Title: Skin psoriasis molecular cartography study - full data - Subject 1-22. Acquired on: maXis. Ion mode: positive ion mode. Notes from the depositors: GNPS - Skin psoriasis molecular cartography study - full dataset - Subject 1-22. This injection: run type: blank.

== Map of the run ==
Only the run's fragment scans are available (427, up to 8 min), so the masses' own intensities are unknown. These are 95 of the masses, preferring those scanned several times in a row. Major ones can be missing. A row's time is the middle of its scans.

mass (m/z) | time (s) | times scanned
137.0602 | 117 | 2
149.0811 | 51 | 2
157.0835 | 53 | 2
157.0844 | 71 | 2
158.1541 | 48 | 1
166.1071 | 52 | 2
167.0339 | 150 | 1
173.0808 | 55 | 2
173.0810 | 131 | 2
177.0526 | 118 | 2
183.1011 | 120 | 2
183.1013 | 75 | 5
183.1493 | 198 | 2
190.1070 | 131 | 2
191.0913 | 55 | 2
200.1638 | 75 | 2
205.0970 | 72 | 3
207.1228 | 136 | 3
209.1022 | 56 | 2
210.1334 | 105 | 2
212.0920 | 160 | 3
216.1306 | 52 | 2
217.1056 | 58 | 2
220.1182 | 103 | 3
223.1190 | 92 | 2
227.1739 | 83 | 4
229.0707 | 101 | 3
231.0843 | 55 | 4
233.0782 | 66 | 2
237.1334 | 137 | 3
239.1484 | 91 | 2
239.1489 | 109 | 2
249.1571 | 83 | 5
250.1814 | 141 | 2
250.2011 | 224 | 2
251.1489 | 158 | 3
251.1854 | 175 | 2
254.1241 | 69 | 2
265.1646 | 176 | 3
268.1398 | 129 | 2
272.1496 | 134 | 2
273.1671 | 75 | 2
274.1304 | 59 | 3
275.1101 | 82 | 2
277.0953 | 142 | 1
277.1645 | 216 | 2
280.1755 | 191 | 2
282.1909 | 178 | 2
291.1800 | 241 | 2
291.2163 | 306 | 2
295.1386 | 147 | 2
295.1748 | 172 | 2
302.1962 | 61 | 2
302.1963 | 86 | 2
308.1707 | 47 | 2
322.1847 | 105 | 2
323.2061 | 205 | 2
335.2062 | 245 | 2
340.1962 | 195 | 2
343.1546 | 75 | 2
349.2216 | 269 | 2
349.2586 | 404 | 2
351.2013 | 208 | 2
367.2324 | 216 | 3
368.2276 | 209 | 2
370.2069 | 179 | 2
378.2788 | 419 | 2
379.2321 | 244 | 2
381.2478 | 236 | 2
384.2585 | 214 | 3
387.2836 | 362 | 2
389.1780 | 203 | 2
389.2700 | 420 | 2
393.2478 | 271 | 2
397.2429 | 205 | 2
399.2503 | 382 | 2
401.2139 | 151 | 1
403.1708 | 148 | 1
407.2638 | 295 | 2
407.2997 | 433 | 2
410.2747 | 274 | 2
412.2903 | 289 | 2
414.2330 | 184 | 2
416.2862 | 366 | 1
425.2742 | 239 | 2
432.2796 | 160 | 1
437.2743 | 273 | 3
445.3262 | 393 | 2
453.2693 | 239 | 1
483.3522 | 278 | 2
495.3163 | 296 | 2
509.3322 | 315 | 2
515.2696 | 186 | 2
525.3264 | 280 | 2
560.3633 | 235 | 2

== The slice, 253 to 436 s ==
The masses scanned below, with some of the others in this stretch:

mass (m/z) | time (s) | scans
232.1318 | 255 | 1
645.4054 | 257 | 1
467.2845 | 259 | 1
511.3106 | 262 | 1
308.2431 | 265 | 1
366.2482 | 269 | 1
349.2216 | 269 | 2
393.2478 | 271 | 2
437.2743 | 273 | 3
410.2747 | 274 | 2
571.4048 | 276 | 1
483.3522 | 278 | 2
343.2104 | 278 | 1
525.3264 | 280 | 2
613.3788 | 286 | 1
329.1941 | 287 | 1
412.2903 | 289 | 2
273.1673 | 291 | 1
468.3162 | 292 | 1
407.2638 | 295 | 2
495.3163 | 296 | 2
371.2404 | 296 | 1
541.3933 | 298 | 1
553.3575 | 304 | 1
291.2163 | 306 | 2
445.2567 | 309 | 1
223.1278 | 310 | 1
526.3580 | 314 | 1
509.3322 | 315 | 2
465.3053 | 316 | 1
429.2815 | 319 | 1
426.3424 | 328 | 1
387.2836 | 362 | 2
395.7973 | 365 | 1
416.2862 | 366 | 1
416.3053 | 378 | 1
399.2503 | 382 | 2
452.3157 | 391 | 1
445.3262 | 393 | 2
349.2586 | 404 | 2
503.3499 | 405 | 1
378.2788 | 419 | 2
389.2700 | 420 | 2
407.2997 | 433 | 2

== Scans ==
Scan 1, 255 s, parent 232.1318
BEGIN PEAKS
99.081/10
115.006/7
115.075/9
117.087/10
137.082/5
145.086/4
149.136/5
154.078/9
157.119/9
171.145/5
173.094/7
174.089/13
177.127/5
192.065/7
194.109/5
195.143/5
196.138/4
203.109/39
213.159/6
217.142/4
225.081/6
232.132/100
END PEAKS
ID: Ion formula probably C14H18NO2+. A better scan would help confirm this.

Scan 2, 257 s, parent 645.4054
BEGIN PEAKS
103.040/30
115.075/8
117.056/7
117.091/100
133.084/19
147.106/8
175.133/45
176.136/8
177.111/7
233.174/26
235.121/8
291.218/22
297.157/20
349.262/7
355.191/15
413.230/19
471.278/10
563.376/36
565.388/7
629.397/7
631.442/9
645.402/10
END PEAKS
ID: Ion formula probably C30H61O14+. Estimated probability 0.81.
Annotated peaks:
  645.402 = C30H61O14+ precursor
  563.376 = C29H55O10+
  471.278 = C21H43O11+
  291.218 = C15H31O5+
  233.174 = C12H25O4+
  177.111 = C8H17O4+
  175.133 = C9H19O3+
  117.091 = C6H13O2+
  117.056 = C5H9O3+
  115.075 = C6H11O2+
  103.040 = C4H7O3+
Candidates for C30H60O14 [M+H]+, with the chance of each:
  CCOCCOCCOCCOCCOCCOCCOCCOCCOCCOCCOCCOCC(=O)OC(C)(C)C: 13%
  CCCCCCOCCOCCOCCOCCOCCOCCOCCOCCOCCOCCOCCOCC(=O)O: 3%
  CCCOCCOCCOCCOCCOCCOCCOCCOCCOCCOCCOCCOCCOC(=O)CC: 3%
  something else: 81%

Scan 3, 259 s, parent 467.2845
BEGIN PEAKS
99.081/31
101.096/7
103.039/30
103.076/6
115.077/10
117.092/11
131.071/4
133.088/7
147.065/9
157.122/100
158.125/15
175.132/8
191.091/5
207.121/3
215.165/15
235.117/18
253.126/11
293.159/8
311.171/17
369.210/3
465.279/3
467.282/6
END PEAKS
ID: C22H43O10+; most likely C22H42O10 as [M+H]+. No structure assigned. Estimated probability 0.95. Likely class: Carboxylic acids and derivatives.
Annotated peaks:
  467.282 = C22H43O10+ precursor
  311.171 = C13H27O8+
  293.159 = C13H25O7+
  253.126 = C10H21O7+
  235.117 = C10H19O6+
  215.165 = C12H23O3+
  191.091 = C8H15O5+
  175.132 = C9H19O3+
  157.122 = C9H17O2+
  147.065 = C6H11O4+
  131.071 = C6H11O3+
  117.092 = C6H13O2+
  103.076 = C5H11O2+
  103.039 = C4H7O3+
  101.096 = C6H13O+
  99.081 = C6H11O+

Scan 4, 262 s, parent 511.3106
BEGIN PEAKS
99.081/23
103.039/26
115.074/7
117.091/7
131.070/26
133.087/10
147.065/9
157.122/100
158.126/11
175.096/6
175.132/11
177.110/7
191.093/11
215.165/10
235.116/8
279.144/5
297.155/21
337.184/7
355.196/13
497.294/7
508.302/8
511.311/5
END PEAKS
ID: C24H47O11+; most likely C24H46O11 as [M+H]+. No structure assigned. Estimated probability 0.90.
Annotated peaks:
  497.294 = C23H45O11+ (loss of CH2)
  355.196 = C15H31O9+
  337.184 = C15H29O8+
  297.155 = C12H25O8+
  279.144 = C12H23O7+
  235.116 = C10H19O6+
  215.165 = C12H23O3+
  175.132 = C9H19O3+
  175.096 = C8H15O4+
  157.122 = C9H17O2+
  147.065 = C6H11O4+
  133.087 = C6H13O3+
  131.070 = C6H11O3+
  117.091 = C6H13O2+
  103.039 = C4H7O3+
  99.081 = C6H11O+

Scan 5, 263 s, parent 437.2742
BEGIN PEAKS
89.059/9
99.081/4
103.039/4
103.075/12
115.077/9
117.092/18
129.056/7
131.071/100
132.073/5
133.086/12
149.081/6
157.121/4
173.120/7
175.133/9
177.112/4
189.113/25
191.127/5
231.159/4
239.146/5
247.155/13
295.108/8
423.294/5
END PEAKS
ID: Ion formula C21H41O9+; adduct and structure open. Estimated probability 0.93.
Annotated peaks:
  247.155 = C12H23O5+
  231.159 = C12H23O4+
  191.127 = C9H19O4+
  189.113 = C9H17O4+
  177.112 = C8H17O4+
  175.133 = C9H19O3+
  149.081 = C6H13O4+
  133.086 = C6H13O3+
  131.071 = C6H11O3+
  103.075 = C5H11O2+
  99.081 = C6H11O+
  89.059 = C4H9O2+

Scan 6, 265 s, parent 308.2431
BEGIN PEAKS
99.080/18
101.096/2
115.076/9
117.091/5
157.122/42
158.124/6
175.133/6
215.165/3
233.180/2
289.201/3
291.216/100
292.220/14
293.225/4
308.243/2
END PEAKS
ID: C15H34NO5+; most likely C15H30O5 as [M+NH4]+. No structure assigned. Estimated probability 0.92.
Annotated peaks:
  308.243 = C15H34NO5+ precursor
  291.216 = C15H31O5+ (loss of NH3)
  175.133 = C9H19O3+
  157.122 = C9H17O2+
  117.091 = C6H13O2+
  115.076 = C6H11O2+
  99.080 = C6H11O+
Candidates for C15H30O5 [M+NH4]+, with the chance of each:
  C=CCOCC(C)OCC(C)OCC(C)OCC(C)O: 14%
  something else: 86%

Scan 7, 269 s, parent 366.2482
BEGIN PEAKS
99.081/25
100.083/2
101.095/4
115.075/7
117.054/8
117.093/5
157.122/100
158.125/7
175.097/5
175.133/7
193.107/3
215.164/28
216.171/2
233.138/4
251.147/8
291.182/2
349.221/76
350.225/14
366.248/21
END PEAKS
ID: C17H36NO7+; most likely C17H32O7 as [M+NH4]+. No structure assigned. Estimated probability 0.96.
Annotated peaks:
  366.248 = C17H36NO7+ precursor
  349.221 = C17H33O7+ (loss of NH3)
  251.147 = C11H23O6+
  233.138 = C11H21O5+
  215.164 = C12H23O3+
  175.133 = C9H19O3+
  175.097 = C8H15O4+
  157.122 = C9H17O2+
  117.054 = C5H9O3+
  115.075 = C6H11O2+
  101.095 = C6H13O+
  99.081 = C6H11O+

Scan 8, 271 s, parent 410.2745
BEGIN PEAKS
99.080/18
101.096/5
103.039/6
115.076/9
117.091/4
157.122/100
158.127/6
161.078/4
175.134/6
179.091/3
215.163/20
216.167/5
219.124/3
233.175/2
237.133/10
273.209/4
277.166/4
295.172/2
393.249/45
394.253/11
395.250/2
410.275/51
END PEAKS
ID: C19H40NO8+; most likely C19H36O8 as [M+NH4]+. No structure assigned. Estimated probability 0.98.
Annotated peaks:
  410.275 = C19H40NO8+ precursor
  393.249 = C19H37O8+ (loss of NH3)
  277.166 = C13H25O6+
  237.133 = C10H21O6+
  215.163 = C12H23O3+
  157.122 = C9H17O2+
  117.091 = C6H13O2+
  115.076 = C6H11O2+
  103.039 = C4H7O3+
  101.096 = C6H13O+
  99.080 = C6H11O+

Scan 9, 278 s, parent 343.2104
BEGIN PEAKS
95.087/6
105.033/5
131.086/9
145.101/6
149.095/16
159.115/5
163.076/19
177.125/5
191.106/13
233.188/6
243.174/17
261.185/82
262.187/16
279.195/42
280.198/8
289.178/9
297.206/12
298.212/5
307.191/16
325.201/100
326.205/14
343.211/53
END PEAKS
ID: Ion formula C18H31O6+; adduct and structure open. Estimated probability 0.96.
Annotated peaks:
  343.211 = C18H31O6+ precursor
  325.201 = C18H29O5+ (loss of H2O)
  307.191 = C18H27O4+ (loss of 2 H2O)
  297.206 = C17H29O4+ (loss of CH2O2)
  289.178 = C18H25O3+ (loss of 3 H2O)
  279.195 = C17H27O3+ (loss of CH2O2 + H2O)
  261.185 = C17H25O2+
  243.174 = C17H23O+
  233.188 = C16H25O+
  163.076 = C10H11O2+
  149.095 = C10H13O+
  145.101 = C11H13+
  131.086 = C10H11+
  105.033 = C7H5O+

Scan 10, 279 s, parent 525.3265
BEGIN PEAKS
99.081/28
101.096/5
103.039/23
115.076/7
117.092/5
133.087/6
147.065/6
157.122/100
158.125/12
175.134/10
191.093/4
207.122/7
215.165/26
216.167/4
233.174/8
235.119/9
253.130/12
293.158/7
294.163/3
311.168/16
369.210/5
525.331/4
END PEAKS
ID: C25H49O11+; most likely C25H48O11 as [M+H]+. No structure assigned. Estimated probability 0.96.
Annotated peaks:
  525.331 = C25H49O11+ precursor
  369.210 = C16H33O9+
  311.168 = C13H27O8+
  293.158 = C13H25O7+
  253.130 = C10H21O7+
  235.119 = C10H19O6+
  233.174 = C12H25O4+
  215.165 = C12H23O3+
  207.122 = C9H19O5+
  175.134 = C9H19O3+
  157.122 = C9H17O2+
  147.065 = C6H11O4+
  133.087 = C6H13O3+
  117.092 = C6H13O2+
  115.076 = C6H11O2+
  103.039 = C4H7O3+
  101.096 = C6H13O+
  99.081 = C6H11O+

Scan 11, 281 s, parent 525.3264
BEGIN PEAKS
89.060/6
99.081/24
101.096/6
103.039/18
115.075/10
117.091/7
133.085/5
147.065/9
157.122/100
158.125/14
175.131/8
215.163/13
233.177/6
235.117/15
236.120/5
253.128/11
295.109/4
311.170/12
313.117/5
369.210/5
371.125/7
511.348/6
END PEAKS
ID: C25H49O11+; most likely C25H48O11 as [M+H]+. No structure assigned. Estimated probability 0.95.
Annotated peaks:
  369.210 = C16H33O9+
  311.170 = C13H27O8+
  253.128 = C10H21O7+
  235.117 = C10H19O6+
  215.163 = C12H23O3+
  175.131 = C9H19O3+
  157.122 = C9H17O2+
  147.065 = C6H11O4+
  133.085 = C6H13O3+
  117.091 = C6H13O2+
  115.075 = C6H11O2+
  103.039 = C4H7O3+
  101.096 = C6H13O+
  99.081 = C6H11O+
  89.060 = C4H9O2+

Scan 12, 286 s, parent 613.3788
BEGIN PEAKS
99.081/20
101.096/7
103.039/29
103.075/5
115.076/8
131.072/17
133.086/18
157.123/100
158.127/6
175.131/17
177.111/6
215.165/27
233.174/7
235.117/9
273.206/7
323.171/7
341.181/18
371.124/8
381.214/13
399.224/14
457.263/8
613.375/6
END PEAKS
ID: C29H57O13+; most likely C29H56O13 as [M+H]+. No structure assigned. Estimated probability 0.96. Likely class: Carboxylic acids and derivatives.
Annotated peaks:
  613.375 = C29H57O13+ precursor
  457.263 = C20H41O11+
  399.224 = C17H35O10+
  381.214 = C17H33O9+
  341.181 = C14H29O9+
  323.171 = C14H27O8+
  273.206 = C15H29O4+
  235.117 = C10H19O6+
  233.174 = C12H25O4+
  215.165 = C12H23O3+
  177.111 = C8H17O4+
  157.123 = C9H17O2+
  133.086 = C6H13O3+
  115.076 = C6H11O2+
  103.075 = C5H11O2+
  103.039 = C4H7O3+
  101.096 = C6H13O+
  99.081 = C6H11O+

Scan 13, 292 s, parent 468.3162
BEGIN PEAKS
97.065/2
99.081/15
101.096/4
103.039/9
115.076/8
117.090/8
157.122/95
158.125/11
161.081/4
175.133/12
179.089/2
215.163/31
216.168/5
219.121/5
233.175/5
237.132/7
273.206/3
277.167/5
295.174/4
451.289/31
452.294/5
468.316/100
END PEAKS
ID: C22H46NO9+; most likely C22H42O9 as [M+NH4]+. No structure assigned. Estimated probability 0.97.
Annotated peaks:
  468.316 = C22H46NO9+ precursor
  451.289 = C22H43O9+ (loss of NH3)
  295.174 = C13H27O7+
  237.132 = C10H21O6+
  233.175 = C12H25O4+
  215.163 = C12H23O3+
  175.133 = C9H19O3+
  161.081 = C7H13O4+
  157.122 = C9H17O2+
  117.090 = C6H13O2+
  115.076 = C6H11O2+
  103.039 = C4H7O3+
  99.081 = C6H11O+

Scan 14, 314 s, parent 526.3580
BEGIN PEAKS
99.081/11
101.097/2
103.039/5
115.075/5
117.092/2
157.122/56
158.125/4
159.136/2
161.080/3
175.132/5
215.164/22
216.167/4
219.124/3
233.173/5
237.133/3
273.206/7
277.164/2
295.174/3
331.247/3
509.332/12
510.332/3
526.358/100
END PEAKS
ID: C25H52NO10+; most likely C25H48O10 as [M+NH4]+. No structure assigned. Estimated probability 0.99.
Annotated peaks:
  526.358 = C25H52NO10+ precursor
  509.332 = C25H49O10+ (loss of NH3)
  331.247 = C18H35O5+
  295.174 = C13H27O7+
  277.164 = C13H25O6+
  273.206 = C15H29O4+
  237.133 = C10H21O6+
  233.173 = C12H25O4+
  219.124 = C10H19O5+
  215.164 = C12H23O3+
  175.132 = C9H19O3+
  161.080 = C7H13O4+
  157.122 = C9H17O2+
  115.075 = C6H11O2+
  103.039 = C4H7O3+
  99.081 = C6H11O+

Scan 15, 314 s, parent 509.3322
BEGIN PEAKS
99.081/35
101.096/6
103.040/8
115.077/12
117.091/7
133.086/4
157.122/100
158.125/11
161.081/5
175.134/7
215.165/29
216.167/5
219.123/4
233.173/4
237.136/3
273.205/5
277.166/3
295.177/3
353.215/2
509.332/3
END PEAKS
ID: Appears at about the same time as scan 14, and the two masses fit one molecule, C25H48O10, as [M+NH4]+ there and [M+H]+ here. The ion is then C25H49O10+.
Annotated peaks:
  509.332 = C25H49O10+ precursor
  273.205 = C15H29O4+
  219.123 = C10H19O5+
  215.165 = C12H23O3+
  161.081 = C7H13O4+
  157.122 = C9H17O2+
  117.091 = C6H13O2+
  103.040 = C4H7O3+
  101.096 = C6H13O+
  99.081 = C6H11O+

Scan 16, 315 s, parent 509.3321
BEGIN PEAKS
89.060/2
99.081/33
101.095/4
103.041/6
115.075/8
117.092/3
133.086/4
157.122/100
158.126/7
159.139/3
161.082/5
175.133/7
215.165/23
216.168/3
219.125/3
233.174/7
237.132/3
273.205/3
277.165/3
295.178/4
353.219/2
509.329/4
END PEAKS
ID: Elutes with scan 14, and together they fit one molecule, C25H48O10, as [M+NH4]+ there and [M+H]+ here. The ion is then C25H49O10+.
Annotated peaks:
  509.329 = C25H49O10+ precursor
  233.174 = C12H25O4+
  215.165 = C12H23O3+
  175.133 = C9H19O3+
  161.082 = C7H13O4+
  157.122 = C9H17O2+
  115.075 = C6H11O2+
  99.081 = C6H11O+

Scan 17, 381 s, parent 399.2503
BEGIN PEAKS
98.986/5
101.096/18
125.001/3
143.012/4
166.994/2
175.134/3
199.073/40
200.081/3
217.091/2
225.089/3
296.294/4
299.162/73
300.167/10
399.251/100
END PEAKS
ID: [M+H]+ of C18H39O7P. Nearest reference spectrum Tri(butoxyethyl)phosphate, CCCCOCCOP(=O)(OCCOCCCC)OCCOCCCC; the fit is partial, so an isomer is as likely. Alternative with the same formula: CCCCOC(C)OP(=O)(OC(C)OCCCC)OC(C)OCCCC.
Annotated peaks:
  399.251 = C18H40O7P+ precursor
  299.162 = C12H28O6P+
  225.089 = C8H18O5P+
  199.073 = C6H16O5P+
  125.001 = C2H6O4P+
  101.096 = C6H13O+

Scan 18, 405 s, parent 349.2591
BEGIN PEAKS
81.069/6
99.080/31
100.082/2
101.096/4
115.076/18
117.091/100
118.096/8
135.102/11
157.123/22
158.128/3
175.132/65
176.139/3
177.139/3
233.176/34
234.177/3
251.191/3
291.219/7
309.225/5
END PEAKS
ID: Ion formula C18H37O6+; adduct and structure open. Estimated probability 1.00.
Annotated peaks:
  309.225 = C15H33O6+ (loss of C3H4)
  233.176 = C12H25O4+
  175.132 = C9H19O3+
  157.123 = C9H17O2+
  135.102 = C6H15O3+
  117.091 = C6H13O2+
  115.076 = C6H11O2+
  101.096 = C6H13O+
  99.080 = C6H11O+
  81.069 = C6H9+

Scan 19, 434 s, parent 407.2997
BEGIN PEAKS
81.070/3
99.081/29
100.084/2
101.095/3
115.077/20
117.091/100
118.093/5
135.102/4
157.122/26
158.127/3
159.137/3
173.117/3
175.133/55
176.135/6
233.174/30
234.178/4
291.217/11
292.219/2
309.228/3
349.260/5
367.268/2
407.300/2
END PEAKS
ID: Ion formula C21H43O7+; adduct and structure open. Estimated probability 0.99. Likely class: Organooxygen compounds.
Annotated peaks:
  407.300 = C21H43O7+ precursor
  349.260 = C18H37O6+ (loss of C3H6O)
  291.217 = C15H31O5+
  233.174 = C12H25O4+
  175.133 = C9H19O3+
  157.122 = C9H17O2+
  117.091 = C6H13O2+
  99.081 = C6H11O+
Candidates, with the chance of each:
  PPG (7), CC(O)COC(C)COC(C)COC(C)COC(C)COC(C)COC(C)CO as [M+H-H2O]+: 7%
  C=CCOCC(C)OCC(C)OCC(C)OCC(C)OCC(C)OCC(C)O as [M+H]+: 3%
  something else: 90%

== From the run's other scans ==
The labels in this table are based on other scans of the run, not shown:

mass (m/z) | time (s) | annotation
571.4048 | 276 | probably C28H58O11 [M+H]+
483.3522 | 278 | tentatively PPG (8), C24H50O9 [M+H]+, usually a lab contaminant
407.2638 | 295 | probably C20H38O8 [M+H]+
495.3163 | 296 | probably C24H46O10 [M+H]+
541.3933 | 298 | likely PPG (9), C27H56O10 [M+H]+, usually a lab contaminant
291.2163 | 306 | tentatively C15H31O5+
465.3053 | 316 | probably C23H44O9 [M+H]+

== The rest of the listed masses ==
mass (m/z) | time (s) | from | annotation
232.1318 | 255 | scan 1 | tentatively C14H18NO2+
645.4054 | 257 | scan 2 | tentatively C30H61O14+
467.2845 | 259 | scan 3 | probably C22H42O10 [M+H]+
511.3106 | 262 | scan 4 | probably C24H46O11 [M+H]+
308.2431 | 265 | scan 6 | probably C15H30O5 [M+NH4]+
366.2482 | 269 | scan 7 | probably C17H32O7 [M+NH4]+
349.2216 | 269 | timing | probably [M+H]+ of the molecule that gives 366.2482 (C17H32O7)
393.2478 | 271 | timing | probably [M+H]+ of the molecule that gives 410.2747 (C19H36O8)
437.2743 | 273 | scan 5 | C21H41O9+
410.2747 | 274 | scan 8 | probably C19H36O8 [M+NH4]+
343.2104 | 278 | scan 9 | C18H31O6+
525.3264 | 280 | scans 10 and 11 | probably C25H48O11 [M+H]+
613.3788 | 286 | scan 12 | probably C29H56O13 [M+H]+
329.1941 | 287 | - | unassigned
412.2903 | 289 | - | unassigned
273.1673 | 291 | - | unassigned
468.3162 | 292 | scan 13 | probably C22H42O9 [M+NH4]+
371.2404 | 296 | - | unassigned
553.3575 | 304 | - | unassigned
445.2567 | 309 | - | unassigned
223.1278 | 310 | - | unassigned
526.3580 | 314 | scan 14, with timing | probably [M+NH4]+ of the molecule that gives 509.3322 (C25H48O10)
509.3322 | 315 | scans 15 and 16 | probably C25H48O10 [M+H]+
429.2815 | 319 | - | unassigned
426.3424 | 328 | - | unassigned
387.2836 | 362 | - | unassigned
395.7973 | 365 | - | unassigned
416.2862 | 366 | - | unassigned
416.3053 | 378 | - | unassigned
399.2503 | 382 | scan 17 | tentatively Tri(butoxyethyl)phosphate or an isomer, C18H39O7P [M+H]+, usually a lab contaminant
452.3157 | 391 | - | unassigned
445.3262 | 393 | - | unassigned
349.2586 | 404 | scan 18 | C18H37O6+
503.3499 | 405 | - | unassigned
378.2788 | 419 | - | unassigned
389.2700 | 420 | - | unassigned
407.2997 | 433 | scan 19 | C21H43O7+

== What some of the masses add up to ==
- At 269 s, 2 masses probably come from one molecule, C17H32O7: 366.2482 [M+NH4]+ and 349.2216 [M+H]+.
- At 274 s, 2 masses probably come from one molecule, C19H36O8: 410.2747 [M+NH4]+ and 393.2478 [M+H]+.
- At 315 s, 2 masses probably come from one molecule, C25H48O10: 509.3322 [M+H]+ and 526.3580 [M+NH4]+.